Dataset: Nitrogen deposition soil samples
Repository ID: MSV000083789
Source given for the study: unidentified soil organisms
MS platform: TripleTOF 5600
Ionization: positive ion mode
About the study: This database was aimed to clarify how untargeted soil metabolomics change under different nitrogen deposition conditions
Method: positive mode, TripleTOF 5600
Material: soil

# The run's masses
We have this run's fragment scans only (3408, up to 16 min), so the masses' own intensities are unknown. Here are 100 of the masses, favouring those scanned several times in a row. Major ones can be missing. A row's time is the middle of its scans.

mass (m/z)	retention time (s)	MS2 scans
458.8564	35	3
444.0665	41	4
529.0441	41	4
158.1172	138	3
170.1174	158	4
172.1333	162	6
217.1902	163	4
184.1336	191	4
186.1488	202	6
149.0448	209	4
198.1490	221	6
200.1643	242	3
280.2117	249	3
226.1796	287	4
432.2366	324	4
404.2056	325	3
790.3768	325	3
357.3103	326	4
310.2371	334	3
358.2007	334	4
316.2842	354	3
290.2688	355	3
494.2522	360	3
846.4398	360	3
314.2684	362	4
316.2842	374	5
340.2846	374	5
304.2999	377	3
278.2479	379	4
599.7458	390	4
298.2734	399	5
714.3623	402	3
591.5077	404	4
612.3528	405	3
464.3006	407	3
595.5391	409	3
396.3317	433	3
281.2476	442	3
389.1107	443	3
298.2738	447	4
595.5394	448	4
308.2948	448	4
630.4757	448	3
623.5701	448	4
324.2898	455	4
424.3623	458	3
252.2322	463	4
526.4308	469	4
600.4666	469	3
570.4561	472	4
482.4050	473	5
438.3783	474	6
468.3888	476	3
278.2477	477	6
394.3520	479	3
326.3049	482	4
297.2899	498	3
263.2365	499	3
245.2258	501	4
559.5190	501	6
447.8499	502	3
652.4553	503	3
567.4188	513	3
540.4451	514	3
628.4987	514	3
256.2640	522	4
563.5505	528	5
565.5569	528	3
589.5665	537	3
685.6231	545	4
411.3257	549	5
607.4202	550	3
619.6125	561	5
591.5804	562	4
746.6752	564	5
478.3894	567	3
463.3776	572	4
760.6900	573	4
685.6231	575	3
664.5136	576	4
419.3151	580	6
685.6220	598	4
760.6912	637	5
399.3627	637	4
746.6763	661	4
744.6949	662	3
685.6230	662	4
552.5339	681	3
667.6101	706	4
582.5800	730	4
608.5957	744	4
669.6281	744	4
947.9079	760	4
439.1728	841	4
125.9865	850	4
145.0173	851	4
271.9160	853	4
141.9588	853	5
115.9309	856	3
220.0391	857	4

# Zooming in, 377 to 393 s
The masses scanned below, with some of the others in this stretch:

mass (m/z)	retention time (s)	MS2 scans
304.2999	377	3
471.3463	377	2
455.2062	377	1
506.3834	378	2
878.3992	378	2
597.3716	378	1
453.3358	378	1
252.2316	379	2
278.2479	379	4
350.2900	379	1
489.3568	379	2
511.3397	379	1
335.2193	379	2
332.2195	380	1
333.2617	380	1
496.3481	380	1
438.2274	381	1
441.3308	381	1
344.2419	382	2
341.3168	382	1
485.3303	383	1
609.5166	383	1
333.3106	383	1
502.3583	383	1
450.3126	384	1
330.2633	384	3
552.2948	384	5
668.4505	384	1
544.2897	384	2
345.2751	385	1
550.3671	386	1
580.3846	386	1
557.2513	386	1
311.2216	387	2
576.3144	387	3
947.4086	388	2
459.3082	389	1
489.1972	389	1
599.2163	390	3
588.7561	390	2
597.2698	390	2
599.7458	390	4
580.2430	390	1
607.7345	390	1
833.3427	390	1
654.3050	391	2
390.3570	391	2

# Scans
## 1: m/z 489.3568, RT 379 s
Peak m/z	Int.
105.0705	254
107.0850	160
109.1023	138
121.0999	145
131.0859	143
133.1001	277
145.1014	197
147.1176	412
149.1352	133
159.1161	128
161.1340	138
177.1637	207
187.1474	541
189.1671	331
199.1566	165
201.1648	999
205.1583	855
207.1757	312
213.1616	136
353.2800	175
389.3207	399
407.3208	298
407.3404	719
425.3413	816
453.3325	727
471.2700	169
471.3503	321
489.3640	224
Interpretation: Composition C30H49O5+; not identified further.
Peaks: m/z 489.3640 C30H49O5+ (precursor); m/z 471.3503 C30H47O4+ loss of H2O; m/z 425.3413 C29H45O2+ loss of CH2O2 + H2O; m/z 389.3207 C29H41+; m/z 207.1757 C14H23O+; m/z 205.1583 C14H21O+; m/z 201.1648 C15H21+; m/z 187.1474 C14H19+; m/z 177.1637 C13H21+; m/z 159.1161 C12H15+; m/z 147.1176 C11H15+; m/z 145.1014 C11H13+; m/z 131.0859 C10H11+; m/z 109.1023 C8H13+; m/z 107.0850 C8H11+; m/z 105.0705 C8H9+

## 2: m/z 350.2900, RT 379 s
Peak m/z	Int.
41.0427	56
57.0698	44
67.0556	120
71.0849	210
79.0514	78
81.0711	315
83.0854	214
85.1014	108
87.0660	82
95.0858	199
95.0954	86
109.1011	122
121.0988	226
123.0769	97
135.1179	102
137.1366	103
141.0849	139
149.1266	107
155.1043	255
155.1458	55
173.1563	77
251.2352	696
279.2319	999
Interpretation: Ion C18H40NO5+, likely [M+NH4]+ of C18H36O5; structure open.
Chance of each structure for C18H36O5 [M+NH4]+: Isophloionolic acid, O=C(O)CCCCCCCC(O)C(O)CCCCCCCCO 0.45; 9,10,13-trihydroxystearic acid, CCCCCC(O)CCC(O)C(O)CCCCCCCC(=O)O 0.05; 11,12,13-trihydroxyoctadecanoic acid, CCCCCC(O)C(O)C(O)CCCCCCCCCC(=O)O 0.04; 9,10,12-trihydroxyoctadecanoic acid, CCCCCCC(O)CC(O)C(O)CCCCCCCC(=O)O 0.04; not listed 0.42
Peaks: m/z 279.2319 C18H31O2+; m/z 135.1179 C10H15+; m/z 109.1011 C8H13+; m/z 95.0858 C7H11+; m/z 85.1014 C6H13+; m/z 83.0854 C6H11+; m/z 81.0711 C6H9+; m/z 71.0849 C5H11+; m/z 57.0698 C4H9+

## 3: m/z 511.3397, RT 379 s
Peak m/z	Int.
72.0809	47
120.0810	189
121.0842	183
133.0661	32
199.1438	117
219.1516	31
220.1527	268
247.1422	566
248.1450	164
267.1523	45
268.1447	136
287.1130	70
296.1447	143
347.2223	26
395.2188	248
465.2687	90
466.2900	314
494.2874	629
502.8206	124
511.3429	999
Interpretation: Small ions: 120.0810 C8H10N+, 72.0809 C4H10N+. Possible markers: 120.0810 (phenylalanine immonium).

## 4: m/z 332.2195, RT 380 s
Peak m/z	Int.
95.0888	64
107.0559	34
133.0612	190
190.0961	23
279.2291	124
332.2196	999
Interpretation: Composition C18H31NNaO3+; not identified further. This ion alone may not settle the call.

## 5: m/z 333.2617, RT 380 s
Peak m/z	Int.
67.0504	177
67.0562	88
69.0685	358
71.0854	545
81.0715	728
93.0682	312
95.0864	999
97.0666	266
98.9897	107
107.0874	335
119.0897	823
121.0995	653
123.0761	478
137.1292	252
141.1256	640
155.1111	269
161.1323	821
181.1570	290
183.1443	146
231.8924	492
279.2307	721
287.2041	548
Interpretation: Ion formula probably C18H37O5+. This ion alone may not settle the call.

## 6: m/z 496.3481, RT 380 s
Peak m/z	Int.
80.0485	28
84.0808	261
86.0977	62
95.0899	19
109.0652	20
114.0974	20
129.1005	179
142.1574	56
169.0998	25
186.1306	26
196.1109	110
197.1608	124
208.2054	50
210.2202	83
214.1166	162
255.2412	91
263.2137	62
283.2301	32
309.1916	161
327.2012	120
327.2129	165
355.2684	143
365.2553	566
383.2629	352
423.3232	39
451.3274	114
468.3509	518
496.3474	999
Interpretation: Neutral losses: CH3NO to 451.3274. Small ions: 84.0808 C5H10N+. Possible markers: 84.0808 (lysine or pipecolate immonium).

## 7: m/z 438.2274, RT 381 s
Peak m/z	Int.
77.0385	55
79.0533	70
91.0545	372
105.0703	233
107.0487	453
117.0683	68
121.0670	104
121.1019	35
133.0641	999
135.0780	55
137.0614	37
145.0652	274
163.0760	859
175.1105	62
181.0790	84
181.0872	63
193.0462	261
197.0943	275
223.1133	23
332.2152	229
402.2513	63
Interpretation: Ion formula probably C26H32NO5+.
Peaks: m/z 332.2152 C24H28O+•; m/z 181.0872 C10H13O3+; m/z 163.0760 C10H11O2+; m/z 145.0652 C10H9O+; m/z 133.0641 C9H9O+; m/z 107.0487 C7H7O+; m/z 105.0703 C8H9+; m/z 91.0545 C7H7+; m/z 79.0533 C6H7+; m/z 77.0385 C6H5+

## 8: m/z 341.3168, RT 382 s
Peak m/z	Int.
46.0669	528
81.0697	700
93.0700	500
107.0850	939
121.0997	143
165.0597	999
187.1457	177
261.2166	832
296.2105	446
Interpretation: Small ions: 107.0850 C8H11+, 93.0700 C7H9+, 81.0697 C6H9+.

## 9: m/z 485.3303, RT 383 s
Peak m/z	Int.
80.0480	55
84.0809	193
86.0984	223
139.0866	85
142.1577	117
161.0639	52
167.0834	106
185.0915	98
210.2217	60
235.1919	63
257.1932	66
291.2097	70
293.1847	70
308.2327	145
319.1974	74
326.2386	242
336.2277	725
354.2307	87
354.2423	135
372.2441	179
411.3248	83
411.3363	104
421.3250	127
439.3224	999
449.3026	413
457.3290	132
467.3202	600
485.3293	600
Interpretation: Neutral losses: H2O to 467.3202. Small ions: 84.0809 C5H10N+. Possible markers: 84.0809 (lysine or pipecolate immonium).

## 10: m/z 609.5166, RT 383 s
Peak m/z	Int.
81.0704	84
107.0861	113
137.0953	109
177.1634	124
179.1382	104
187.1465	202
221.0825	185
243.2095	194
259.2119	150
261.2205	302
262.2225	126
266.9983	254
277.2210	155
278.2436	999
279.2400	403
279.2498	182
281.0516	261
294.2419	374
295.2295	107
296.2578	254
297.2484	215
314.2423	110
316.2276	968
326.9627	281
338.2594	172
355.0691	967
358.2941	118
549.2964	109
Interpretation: Small ions: 107.0861 C8H11+, 81.0704 C6H9+.

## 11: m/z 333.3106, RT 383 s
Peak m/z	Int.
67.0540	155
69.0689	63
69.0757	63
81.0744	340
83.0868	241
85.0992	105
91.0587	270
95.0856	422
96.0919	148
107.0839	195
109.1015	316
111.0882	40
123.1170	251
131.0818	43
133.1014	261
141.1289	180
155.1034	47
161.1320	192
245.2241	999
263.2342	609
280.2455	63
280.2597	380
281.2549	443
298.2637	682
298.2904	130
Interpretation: Ion formula probably C18H41N2O3+. This ion alone may not settle the call.
Peaks: m/z 263.2342 C13H31N2O3+ loss of C5H10; m/z 245.2241 C13H29N2O2+ loss of C5H12O; m/z 161.1320 C12H17+; m/z 133.1014 C10H13+; m/z 131.0818 C5H11N2O2+; m/z 123.1170 C9H15+; m/z 109.1015 C8H13+; m/z 95.0856 C7H11+; m/z 69.0689 C5H9+; m/z 67.0540 C5H7+

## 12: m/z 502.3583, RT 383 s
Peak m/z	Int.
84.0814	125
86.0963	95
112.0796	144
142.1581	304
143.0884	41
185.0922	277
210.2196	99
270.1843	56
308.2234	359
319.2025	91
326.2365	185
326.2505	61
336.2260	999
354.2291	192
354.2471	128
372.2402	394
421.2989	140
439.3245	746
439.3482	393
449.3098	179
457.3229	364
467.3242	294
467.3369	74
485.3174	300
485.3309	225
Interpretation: Neutral losses: NH3 to 485.3309, H2O + NH3 to 467.3242. Small ions: 86.0963 C5H12N+, 84.0814 C5H10N+.

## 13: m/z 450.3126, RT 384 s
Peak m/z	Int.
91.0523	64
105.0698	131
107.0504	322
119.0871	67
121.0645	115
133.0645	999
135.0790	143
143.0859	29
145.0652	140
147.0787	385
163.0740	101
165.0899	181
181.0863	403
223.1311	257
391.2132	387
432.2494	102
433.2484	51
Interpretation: Small ions: 107.0504 C7H7O+, 105.0698 C8H9+.

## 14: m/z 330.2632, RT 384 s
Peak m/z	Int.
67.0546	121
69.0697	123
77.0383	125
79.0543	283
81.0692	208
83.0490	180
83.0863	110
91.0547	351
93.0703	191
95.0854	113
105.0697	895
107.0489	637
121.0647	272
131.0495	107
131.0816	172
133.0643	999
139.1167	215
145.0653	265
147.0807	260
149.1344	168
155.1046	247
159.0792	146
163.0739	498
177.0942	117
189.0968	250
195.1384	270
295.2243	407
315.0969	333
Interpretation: Ion formula probably C18H36NO4+.
Peaks: m/z 147.0807 C10H11O+; m/z 145.0653 C10H9O+; m/z 133.0643 C9H9O+; m/z 131.0495 C9H7O+; m/z 121.0647 C8H9O+; m/z 107.0489 C7H7O+; m/z 105.0697 C8H9+; m/z 95.0854 C7H11+; m/z 93.0703 C7H9+; m/z 91.0547 C7H7+; m/z 83.0863 C6H11+; m/z 83.0490 C5H7O+; m/z 81.0692 C6H9+; m/z 79.0543 C6H7+; m/z 77.0383 C6H5+; m/z 69.0697 C5H9+; m/z 67.0546 C5H7+

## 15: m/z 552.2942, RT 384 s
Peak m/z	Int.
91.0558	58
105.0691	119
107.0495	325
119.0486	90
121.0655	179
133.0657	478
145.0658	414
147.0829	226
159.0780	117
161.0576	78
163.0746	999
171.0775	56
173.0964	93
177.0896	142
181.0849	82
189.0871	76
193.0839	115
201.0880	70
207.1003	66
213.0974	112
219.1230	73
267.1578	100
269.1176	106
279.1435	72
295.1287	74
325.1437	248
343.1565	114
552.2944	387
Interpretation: Ion formula probably C32H42NO7+.
Peaks: m/z 552.2944 C32H42NO7+ (precursor); m/z 325.1437 C20H21O4+; m/z 279.1435 C12H23O7+; m/z 269.1176 C17H17O3+; m/z 267.1578 C15H23O4+; m/z 219.1230 C10H19O5+; m/z 213.0974 C7H17O7+; m/z 173.0964 C12H13O+; m/z 163.0746 C10H11O2+; m/z 145.0658 C10H9O+; m/z 133.0657 C9H9O+; m/z 121.0655 C8H9O+; m/z 119.0486 C8H7O+; m/z 107.0495 C7H7O+; m/z 105.0691 C8H9+

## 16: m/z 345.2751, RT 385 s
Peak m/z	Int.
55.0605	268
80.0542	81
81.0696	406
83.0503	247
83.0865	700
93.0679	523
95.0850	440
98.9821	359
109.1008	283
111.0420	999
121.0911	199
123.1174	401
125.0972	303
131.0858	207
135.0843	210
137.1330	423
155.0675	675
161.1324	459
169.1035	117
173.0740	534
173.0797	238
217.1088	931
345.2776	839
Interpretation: Small ions: 137.1330 C10H17+, 131.0858 C10H11+, 125.0972 C8H13O+, 123.1174 C9H15+, 109.1008 C8H13+, 95.0850 C7H11+, 83.0865 C6H11+, 83.0503 C5H7O+, 81.0696 C6H9+.

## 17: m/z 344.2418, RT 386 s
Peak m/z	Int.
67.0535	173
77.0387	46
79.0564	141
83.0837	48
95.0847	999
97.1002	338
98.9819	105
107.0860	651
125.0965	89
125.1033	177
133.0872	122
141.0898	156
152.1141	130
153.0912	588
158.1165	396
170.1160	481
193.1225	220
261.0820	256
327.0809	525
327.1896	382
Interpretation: Ion formula probably C18H34NO5+.

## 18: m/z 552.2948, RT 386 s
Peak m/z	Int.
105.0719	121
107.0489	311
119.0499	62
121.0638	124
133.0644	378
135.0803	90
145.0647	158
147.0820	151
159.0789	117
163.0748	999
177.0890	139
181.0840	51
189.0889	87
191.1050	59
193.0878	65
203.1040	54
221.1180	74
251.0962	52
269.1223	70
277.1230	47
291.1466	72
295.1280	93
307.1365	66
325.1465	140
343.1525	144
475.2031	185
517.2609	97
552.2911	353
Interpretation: Ion formula probably C32H42NO7+. A better scan would help confirm this.
Peaks: m/z 552.2911 C32H42NO7+ (precursor); m/z 517.2609 C32H37O6+ loss of H2O + NH3; m/z 343.1525 C20H23O5+; m/z 277.1230 C19H17O2+; m/z 221.1180 C13H17O3+; m/z 163.0748 C10H11O2+; m/z 145.0647 C10H9O+; m/z 135.0803 C9H11O+; m/z 133.0644 C9H9O+; m/z 119.0499 C8H7O+; m/z 107.0489 C7H7O+

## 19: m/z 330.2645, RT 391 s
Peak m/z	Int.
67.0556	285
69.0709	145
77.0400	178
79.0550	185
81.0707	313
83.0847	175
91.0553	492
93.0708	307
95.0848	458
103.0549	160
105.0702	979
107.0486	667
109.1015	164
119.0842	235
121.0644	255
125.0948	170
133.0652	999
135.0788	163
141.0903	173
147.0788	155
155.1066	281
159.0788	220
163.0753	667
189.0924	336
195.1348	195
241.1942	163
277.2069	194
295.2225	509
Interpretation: Ion formula probably C18H36NO4+.
Peaks: m/z 241.1942 C18H25+; m/z 163.0753 C10H11O2+; m/z 155.1066 C9H15O2+; m/z 141.0903 C8H13O2+; m/z 133.0652 C9H9O+; m/z 121.0644 C8H9O+; m/z 109.1015 C8H13+; m/z 107.0486 C7H7O+; m/z 105.0702 C8H9+; m/z 103.0549 C8H7+; m/z 95.0848 C7H11+; m/z 93.0708 C7H9+; m/z 91.0553 C7H7+; m/z 83.0847 C6H11+; m/z 81.0707 C6H9+; m/z 79.0550 C6H7+; m/z 69.0709 C5H9+

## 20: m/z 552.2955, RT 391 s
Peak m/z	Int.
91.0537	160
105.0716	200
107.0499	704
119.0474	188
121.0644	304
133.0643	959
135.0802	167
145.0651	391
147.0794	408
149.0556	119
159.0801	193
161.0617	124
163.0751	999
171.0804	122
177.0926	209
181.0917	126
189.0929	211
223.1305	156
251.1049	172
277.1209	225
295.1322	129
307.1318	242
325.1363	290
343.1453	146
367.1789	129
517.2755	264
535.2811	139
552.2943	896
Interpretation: Ion formula probably C32H42NO7+. A better scan would help confirm this.
Peaks: m/z 552.2943 C32H42NO7+ (precursor); m/z 367.1789 C22H25NO4+•; m/z 307.1318 C20H19O3+; m/z 295.1322 C19H19O3+; m/z 277.1209 C19H17O2+; m/z 171.0804 C12H11O+; m/z 163.0751 C10H11O2+; m/z 159.0801 C11H11O+; m/z 145.0651 C10H9O+; m/z 135.0802 C9H11O+; m/z 133.0643 C9H9O+; m/z 121.0644 C8H9O+; m/z 107.0499 C7H7O+; m/z 91.0537 C7H7+

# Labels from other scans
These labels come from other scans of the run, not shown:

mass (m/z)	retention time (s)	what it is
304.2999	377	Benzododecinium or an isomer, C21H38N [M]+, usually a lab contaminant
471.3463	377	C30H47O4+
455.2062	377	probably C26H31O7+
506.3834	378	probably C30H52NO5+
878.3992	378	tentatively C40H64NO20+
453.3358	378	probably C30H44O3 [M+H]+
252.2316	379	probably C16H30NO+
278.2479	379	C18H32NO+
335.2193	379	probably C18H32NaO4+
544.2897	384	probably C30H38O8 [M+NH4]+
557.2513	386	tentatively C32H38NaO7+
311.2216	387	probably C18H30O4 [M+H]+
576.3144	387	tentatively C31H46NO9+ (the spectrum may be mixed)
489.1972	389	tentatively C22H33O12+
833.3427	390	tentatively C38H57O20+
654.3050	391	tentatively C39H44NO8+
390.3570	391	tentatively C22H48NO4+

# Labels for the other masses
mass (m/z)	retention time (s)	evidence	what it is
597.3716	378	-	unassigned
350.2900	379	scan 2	probably C18H36O5 [M+NH4]+
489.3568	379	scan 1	C30H49O5+
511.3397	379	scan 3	unassigned
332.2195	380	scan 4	probably C18H31NNaO3+
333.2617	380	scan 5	tentatively C18H37O5+
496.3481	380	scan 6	unassigned
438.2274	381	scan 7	tentatively C26H32NO5+
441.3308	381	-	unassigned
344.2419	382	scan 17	tentatively C18H34NO5+
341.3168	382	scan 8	unassigned
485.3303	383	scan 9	unassigned
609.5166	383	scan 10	unassigned
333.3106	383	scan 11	tentatively C18H41N2O3+
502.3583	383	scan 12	unassigned
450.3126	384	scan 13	unassigned
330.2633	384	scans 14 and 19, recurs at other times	tentatively C18H36NO4+ (perhaps background, or a peak's tail)
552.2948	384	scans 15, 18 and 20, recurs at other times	tentatively C32H42NO7+ (perhaps background, or a peak's tail)
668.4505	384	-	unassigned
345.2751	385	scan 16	unassigned
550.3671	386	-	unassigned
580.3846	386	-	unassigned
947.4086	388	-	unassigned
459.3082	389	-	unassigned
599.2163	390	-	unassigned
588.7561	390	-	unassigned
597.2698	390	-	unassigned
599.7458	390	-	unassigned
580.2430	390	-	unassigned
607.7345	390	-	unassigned